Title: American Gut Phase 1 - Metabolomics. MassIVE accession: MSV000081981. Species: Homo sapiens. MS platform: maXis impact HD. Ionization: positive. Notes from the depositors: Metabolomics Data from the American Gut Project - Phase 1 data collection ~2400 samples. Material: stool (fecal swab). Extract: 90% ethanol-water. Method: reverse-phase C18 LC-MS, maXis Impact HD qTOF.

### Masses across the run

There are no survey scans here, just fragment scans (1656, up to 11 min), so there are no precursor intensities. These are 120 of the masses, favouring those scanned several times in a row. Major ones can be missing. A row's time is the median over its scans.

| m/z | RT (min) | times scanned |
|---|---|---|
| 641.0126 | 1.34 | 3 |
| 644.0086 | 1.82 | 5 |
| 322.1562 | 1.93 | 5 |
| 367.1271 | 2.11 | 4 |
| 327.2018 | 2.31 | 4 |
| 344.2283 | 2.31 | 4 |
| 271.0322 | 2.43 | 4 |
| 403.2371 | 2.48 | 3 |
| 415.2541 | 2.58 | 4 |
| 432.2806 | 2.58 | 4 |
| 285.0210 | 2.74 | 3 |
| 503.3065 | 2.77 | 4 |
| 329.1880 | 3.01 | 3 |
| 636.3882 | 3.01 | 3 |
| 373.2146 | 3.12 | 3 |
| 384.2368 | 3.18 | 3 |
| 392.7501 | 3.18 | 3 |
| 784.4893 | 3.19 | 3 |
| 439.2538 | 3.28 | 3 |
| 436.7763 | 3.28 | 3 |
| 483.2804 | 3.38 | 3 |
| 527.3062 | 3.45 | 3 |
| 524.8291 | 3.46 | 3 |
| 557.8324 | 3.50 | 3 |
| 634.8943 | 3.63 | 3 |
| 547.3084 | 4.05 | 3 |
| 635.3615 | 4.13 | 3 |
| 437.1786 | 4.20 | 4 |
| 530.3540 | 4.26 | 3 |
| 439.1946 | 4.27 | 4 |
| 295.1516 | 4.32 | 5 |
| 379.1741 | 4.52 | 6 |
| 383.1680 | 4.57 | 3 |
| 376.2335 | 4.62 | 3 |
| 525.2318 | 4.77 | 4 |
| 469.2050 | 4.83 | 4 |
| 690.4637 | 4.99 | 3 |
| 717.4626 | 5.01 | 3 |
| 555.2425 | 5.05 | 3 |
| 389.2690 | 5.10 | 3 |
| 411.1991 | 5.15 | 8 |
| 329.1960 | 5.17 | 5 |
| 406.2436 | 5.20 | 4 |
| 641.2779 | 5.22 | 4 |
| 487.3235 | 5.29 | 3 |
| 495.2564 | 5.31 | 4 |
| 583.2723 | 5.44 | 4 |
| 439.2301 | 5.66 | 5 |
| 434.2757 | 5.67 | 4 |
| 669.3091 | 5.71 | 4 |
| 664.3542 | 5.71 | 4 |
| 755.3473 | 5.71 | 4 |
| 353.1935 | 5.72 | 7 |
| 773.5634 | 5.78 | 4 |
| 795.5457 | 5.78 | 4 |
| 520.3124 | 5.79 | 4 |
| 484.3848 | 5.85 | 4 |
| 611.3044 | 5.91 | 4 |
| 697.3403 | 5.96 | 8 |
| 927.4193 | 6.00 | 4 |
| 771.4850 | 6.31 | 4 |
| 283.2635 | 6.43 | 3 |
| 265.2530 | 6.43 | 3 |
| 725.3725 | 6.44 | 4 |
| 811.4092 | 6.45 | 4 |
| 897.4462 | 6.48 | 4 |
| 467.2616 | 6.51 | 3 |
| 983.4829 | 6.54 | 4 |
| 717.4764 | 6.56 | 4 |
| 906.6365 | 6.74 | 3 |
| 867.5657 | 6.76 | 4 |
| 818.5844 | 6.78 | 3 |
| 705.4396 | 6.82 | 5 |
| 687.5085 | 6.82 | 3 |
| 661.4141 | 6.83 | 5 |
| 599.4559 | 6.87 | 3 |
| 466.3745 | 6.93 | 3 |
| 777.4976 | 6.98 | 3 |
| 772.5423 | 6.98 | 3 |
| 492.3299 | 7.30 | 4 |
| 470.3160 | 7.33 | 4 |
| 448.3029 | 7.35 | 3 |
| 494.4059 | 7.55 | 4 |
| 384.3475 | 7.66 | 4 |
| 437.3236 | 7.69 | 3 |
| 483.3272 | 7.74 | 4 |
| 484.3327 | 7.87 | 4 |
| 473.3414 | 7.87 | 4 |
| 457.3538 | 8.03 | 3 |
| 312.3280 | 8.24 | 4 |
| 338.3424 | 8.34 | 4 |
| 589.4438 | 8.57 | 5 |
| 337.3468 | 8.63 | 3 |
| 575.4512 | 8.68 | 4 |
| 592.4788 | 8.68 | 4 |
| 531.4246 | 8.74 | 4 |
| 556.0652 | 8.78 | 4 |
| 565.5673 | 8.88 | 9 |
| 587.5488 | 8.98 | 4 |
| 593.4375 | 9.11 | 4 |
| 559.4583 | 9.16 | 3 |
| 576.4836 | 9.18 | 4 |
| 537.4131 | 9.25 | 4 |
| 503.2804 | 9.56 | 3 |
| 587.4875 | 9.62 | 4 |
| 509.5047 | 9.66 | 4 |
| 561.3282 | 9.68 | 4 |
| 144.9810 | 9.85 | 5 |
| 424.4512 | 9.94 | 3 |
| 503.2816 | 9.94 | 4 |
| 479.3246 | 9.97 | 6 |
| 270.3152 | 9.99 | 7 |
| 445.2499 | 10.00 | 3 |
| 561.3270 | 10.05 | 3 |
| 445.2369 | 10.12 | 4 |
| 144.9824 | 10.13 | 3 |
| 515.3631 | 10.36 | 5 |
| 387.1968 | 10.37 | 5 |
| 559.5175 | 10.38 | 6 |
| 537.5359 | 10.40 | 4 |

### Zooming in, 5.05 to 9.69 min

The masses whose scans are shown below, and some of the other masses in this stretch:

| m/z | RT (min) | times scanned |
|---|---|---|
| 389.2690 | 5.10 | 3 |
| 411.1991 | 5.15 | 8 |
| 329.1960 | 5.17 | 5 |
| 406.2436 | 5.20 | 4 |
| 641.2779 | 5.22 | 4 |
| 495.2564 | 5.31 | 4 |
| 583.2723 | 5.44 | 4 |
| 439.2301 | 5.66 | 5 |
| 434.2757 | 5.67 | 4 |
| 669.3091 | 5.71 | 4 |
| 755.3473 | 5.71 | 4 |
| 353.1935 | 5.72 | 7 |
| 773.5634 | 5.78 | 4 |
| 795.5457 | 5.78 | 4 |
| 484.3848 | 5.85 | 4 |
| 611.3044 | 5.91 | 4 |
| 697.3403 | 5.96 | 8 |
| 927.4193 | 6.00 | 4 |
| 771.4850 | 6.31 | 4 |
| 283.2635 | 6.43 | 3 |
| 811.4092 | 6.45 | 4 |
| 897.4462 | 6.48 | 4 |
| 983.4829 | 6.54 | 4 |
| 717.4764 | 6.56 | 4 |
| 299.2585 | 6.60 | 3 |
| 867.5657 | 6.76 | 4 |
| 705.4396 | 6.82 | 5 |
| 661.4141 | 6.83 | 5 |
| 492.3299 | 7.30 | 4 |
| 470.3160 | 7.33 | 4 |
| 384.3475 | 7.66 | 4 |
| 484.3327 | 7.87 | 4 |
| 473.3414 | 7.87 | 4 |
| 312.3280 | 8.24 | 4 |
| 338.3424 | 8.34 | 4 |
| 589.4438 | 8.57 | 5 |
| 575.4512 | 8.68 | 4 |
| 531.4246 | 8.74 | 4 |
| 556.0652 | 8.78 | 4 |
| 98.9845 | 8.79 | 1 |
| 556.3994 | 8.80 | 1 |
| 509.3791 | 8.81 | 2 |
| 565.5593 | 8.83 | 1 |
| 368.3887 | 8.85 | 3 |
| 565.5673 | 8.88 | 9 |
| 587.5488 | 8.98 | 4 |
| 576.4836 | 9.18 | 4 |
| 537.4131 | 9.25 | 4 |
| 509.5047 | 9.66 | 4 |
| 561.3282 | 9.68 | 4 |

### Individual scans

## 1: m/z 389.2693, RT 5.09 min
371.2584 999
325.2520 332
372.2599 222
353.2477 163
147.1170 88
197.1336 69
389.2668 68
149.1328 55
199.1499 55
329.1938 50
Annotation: C24H37O4+; most likely C24H36O4 as [M+H]+. No structure assigned. Confidence 0.93.
Peak assignments:
- 147.1170: C11H15+
- 149.1328: C11H17+
- 325.2520: C23H33O+ loss of CH2O2 + H2O
- 353.2477: C24H33O2+ loss of 2 H2O
- 371.2584: C24H35O3+ loss of H2O
- 389.2668: precursor
Ranked candidates for C24H36O4 [M+H]+:
- 3,12-Diketocholanic acid, CC(CCC(=O)O)C1CCC2C3CCC4CC(=O)CCC4(C)C3CC(=O)C12C, p=31%
- something else, p=69%

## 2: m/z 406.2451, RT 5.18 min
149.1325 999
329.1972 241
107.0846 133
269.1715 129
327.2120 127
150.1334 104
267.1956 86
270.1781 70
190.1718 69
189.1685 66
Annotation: C19H36NO8+; most likely C19H32O8 as [M+NH4]+. No structure assigned. Confidence 0.94.
Peak assignments:
- 107.0846: C8H11+
- 149.1325: C11H17+
- 267.1956: C16H27O3+
- 329.1972: C17H29O6+ loss of C2H7NO2

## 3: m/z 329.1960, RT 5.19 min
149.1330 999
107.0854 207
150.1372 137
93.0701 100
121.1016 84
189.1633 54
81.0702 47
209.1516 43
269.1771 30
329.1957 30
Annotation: C17H29O6+; most likely C17H28O6 as [M+H]+. No structure assigned. Confidence 0.90. Class: Carboxylic acids and derivatives.
Peak assignments:
- 81.0702: C6H9+
- 93.0701: C7H9+
- 107.0854: C8H11+
- 121.1016: C9H13+
- 149.1330: C11H17+
- 189.1633: C14H21+
- 329.1957: precursor

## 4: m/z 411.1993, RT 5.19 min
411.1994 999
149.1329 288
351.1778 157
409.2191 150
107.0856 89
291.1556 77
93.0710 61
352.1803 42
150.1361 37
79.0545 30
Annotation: Elutes with scan 2, and together they fit one molecule, C19H32O8, as [M+NH4]+ there and [M+Na]+ here. That would make the ion C19H32NaO8+.
Peak assignments:
- 79.0545: C6H7+
- 107.0856: C8H11+
- 149.1329: C11H17+
- 291.1556: C15H24NaO4+
- 351.1778: C17H28NaO6+ loss of C2H4O2
- 411.1994: precursor

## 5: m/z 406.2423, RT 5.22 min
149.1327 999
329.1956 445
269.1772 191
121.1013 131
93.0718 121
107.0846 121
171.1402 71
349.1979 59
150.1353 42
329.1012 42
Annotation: C19H36NO8+; most likely C19H32O8 as [M+NH4]+. No structure assigned. Confidence 0.94.
Peak assignments:
- 107.0846: C8H11+
- 121.1013: C9H13+
- 149.1327: C11H17+
- 269.1772: C18H23NO+•
- 329.1956: C17H29O6+ loss of C2H7NO2

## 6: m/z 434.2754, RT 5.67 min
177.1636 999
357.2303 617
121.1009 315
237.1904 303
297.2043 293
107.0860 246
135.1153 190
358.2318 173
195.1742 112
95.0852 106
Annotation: C21H40NO8+; most likely C21H36O8 as [M+NH4]+. No structure assigned. Confidence 0.95.
Peak assignments:
- 95.0852: C7H11+
- 107.0860: C8H11+
- 121.1009: C9H13+
- 177.1636: C13H21+
- 195.1742: C13H23O+
- 297.2043: C17H29O4+
Ranked candidates for C21H36O8 [M+NH4]+:
- [7-acetyloxy-4,4-bis(3-acetyloxypropyl)heptyl] acetate, CC(=O)OCCCC(CCCOC(C)=O)(CCCOC(C)=O)CCCOC(C)=O, p=7%
- [(2S,3S,4R)-2,3,4-triacetyloxytridecyl] acetate, CCCCCCCCCC(OC(C)=O)C(OC(C)=O)C(COC(C)=O)OC(C)=O, p=5%
- something else, p=88%

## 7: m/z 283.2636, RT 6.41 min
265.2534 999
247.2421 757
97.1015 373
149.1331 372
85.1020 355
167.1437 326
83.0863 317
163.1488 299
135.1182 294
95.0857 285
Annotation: The ion is C18H35O2+. Confidence 1.00.
Peak assignments:
- 83.0863: C6H11+
- 85.1020: C6H13+
- 95.0857: C7H11+
- 97.1015: C7H13+
- 149.1331: C11H17+
- 167.1437: C11H19O+
- 247.2421: C18H31+ loss of 2 H2O
- 265.2534: C18H33O+ loss of H2O

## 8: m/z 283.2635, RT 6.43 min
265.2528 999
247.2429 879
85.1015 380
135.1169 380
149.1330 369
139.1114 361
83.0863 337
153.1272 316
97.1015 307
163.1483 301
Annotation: The ion is C18H35O2+. Confidence 1.00.
Peak assignments:
- 83.0863: C6H11+
- 85.1015: C6H13+
- 97.1015: C7H13+
- 135.1169: C10H15+
- 139.1114: C9H15O+
- 149.1330: C11H17+
- 153.1272: C10H17O+
- 247.2429: C18H31+ loss of 2 H2O
- 265.2528: C18H33O+ loss of H2O

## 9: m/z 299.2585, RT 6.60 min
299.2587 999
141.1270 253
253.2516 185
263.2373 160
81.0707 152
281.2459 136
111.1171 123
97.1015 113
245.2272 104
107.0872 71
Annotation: The ion is C18H35O3+. Confidence 1.00.
Peak assignments:
- 81.0707: C6H9+
- 97.1015: C7H13+
- 111.1171: C8H15+
- 141.1270: C9H17O+
- 245.2272: C18H29+ loss of 3 H2O
- 253.2516: C17H33O+ loss of CH2O2
- 263.2373: C18H31O+ loss of 2 H2O
- 281.2459: C18H33O2+ loss of H2O
- 299.2587: precursor

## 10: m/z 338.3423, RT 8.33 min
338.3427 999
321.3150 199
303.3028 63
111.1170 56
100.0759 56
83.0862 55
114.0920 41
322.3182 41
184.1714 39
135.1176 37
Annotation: C22H44NO+; most likely C22H43NO as [M+H]+. No structure assigned. Confidence 0.97.
Peak assignments:
- 83.0862: C6H11+
- 100.0759: C5H10NO+
- 111.1170: C8H15+
- 114.0920: C6H12NO+
- 303.3028: C22H39+ loss of H2O + NH3
- 321.3150: C22H41O+ loss of NH3
- 338.3427: precursor

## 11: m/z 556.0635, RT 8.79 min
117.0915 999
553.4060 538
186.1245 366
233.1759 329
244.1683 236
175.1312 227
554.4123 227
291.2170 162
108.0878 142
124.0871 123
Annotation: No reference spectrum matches. No formula scored well. By mass alone: 117.0915 C6H13O2+.

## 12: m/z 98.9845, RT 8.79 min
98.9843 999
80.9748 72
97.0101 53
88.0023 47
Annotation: Tentative composition CH4ClO3+. A better scan would help confirm this.

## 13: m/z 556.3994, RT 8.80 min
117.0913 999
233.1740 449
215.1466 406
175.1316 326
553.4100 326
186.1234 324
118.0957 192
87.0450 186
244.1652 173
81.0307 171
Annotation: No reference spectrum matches. No formula scored well. By mass alone: 117.0913 C6H13O2+.

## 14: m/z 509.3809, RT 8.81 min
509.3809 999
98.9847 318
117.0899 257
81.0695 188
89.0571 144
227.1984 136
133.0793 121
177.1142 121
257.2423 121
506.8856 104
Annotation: Tentative composition C30H53O6+. A better scan would help confirm this.

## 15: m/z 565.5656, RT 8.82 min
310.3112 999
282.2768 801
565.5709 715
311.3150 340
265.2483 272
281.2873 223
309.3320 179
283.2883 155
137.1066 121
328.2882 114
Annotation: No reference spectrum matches. No formula scored well. By mass alone: 137.1066 C8H13N2+.

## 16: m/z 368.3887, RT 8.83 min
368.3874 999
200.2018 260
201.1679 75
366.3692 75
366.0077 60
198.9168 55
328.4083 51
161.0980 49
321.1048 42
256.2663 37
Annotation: Tentative composition C24H50NO+.

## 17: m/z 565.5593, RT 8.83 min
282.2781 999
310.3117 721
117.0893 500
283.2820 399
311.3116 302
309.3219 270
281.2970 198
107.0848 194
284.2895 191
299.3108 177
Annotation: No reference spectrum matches. No formula scored well. By mass alone: 107.0848 C8H11+.

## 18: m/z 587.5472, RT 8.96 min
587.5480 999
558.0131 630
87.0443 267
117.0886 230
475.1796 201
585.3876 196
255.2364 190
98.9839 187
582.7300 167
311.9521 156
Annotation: Tentative composition C36H72N2NaO2+. Another ion of the same compound would help confirm this. Much of the strong signal is not assigned to this ion.

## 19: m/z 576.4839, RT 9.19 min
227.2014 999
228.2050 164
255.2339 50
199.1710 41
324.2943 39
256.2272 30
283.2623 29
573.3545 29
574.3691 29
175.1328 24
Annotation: The ion is C32H66NO7+. Another ion of the same compound would help confirm this. Confidence 0.91.
Peak assignments:
- 227.2014: C14H27O2+

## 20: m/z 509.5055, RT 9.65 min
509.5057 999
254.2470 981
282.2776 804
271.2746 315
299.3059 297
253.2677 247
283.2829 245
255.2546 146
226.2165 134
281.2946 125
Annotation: C32H65N2O2+; most likely C32H64N2O2 as [M+H]+. No structure assigned. Confidence 0.92.
Peak assignments:
- 226.2165: C14H28NO+
- 254.2470: C16H32NO+
- 271.2746: C16H35N2O+
- 281.2946: C18H37N2+
- 282.2776: C18H36NO+
- 299.3059: C18H39N2O+
- 509.5057: precursor
Ranked candidates for C32H64N2O2 [M+H]+:
- N-[2-(tetradecanoylamino)ethyl]hexadecanamide, CCCCCCCCCCCCCCCC(=O)NCCNC(=O)CCCCCCCCCCCCC, p=50%
- something else, p=50%

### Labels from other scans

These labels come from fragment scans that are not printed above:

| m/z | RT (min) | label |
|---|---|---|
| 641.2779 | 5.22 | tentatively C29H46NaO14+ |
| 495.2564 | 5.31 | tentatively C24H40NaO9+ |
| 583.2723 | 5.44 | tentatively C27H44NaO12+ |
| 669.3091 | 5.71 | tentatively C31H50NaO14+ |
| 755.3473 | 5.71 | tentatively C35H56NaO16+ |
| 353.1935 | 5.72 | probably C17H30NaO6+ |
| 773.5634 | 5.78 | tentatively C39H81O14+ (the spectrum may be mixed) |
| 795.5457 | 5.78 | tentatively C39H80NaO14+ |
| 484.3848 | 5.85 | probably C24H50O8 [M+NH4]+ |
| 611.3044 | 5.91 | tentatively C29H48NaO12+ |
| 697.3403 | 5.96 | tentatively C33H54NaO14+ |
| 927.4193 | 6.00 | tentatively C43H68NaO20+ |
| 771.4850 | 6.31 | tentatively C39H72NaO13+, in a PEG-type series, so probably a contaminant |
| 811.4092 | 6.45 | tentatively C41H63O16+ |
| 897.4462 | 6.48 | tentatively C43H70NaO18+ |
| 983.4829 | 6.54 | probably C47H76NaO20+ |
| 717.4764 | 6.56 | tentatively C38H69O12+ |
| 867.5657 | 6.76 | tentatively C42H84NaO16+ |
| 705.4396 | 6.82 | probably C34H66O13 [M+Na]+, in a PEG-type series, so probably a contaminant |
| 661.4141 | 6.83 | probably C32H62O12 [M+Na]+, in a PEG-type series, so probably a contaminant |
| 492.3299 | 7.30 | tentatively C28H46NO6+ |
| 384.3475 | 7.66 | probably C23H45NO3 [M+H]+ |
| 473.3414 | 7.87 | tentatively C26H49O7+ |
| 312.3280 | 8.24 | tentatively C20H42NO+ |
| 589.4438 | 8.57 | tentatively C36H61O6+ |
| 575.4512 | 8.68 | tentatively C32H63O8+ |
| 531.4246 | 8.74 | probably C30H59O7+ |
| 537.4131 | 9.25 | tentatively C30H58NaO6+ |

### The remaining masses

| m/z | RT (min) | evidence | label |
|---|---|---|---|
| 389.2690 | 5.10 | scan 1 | probably C24H36O4 [M+H]+ |
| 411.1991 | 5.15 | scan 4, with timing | probably [M+Na]+ of the molecule that gives 406.2436 (C19H32O8) |
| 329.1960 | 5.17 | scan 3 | probably C17H28O6 [M+H]+ |
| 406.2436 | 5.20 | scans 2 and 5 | probably C19H32O8 [M+NH4]+ |
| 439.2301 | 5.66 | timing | probably [M+Na]+ of the molecule that gives 434.2757 (C21H36O8) |
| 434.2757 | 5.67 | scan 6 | probably C21H36O8 [M+NH4]+ |
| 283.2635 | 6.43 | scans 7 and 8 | C18H35O2+ |
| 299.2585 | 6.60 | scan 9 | C18H35O3+ |
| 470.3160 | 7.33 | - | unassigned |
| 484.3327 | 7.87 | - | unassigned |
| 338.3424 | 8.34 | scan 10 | probably C22H43NO [M+H]+ |
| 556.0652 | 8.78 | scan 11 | unassigned |
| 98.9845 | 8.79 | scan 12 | tentatively CH4ClO3+ |
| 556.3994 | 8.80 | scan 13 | unassigned |
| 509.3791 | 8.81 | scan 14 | tentatively C30H53O6+ |
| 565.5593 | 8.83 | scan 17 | unassigned |
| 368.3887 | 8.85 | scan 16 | tentatively C24H50NO+ |
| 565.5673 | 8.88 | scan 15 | unassigned |
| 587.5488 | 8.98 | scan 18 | tentatively C36H72N2NaO2+ (the spectrum may be mixed) |
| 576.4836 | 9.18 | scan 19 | probably C32H66NO7+ |
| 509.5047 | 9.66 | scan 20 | probably C32H64N2O2 [M+H]+ |
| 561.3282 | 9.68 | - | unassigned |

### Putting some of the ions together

- At 5.20 min, 2 masses probably come from one molecule, C19H32O8: 406.2436 [M+NH4]+ and 411.1991 [M+Na]+.
- At 5.67 min, 2 masses probably come from one molecule, C21H36O8: 434.2757 [M+NH4]+ and 439.2301 [M+Na]+.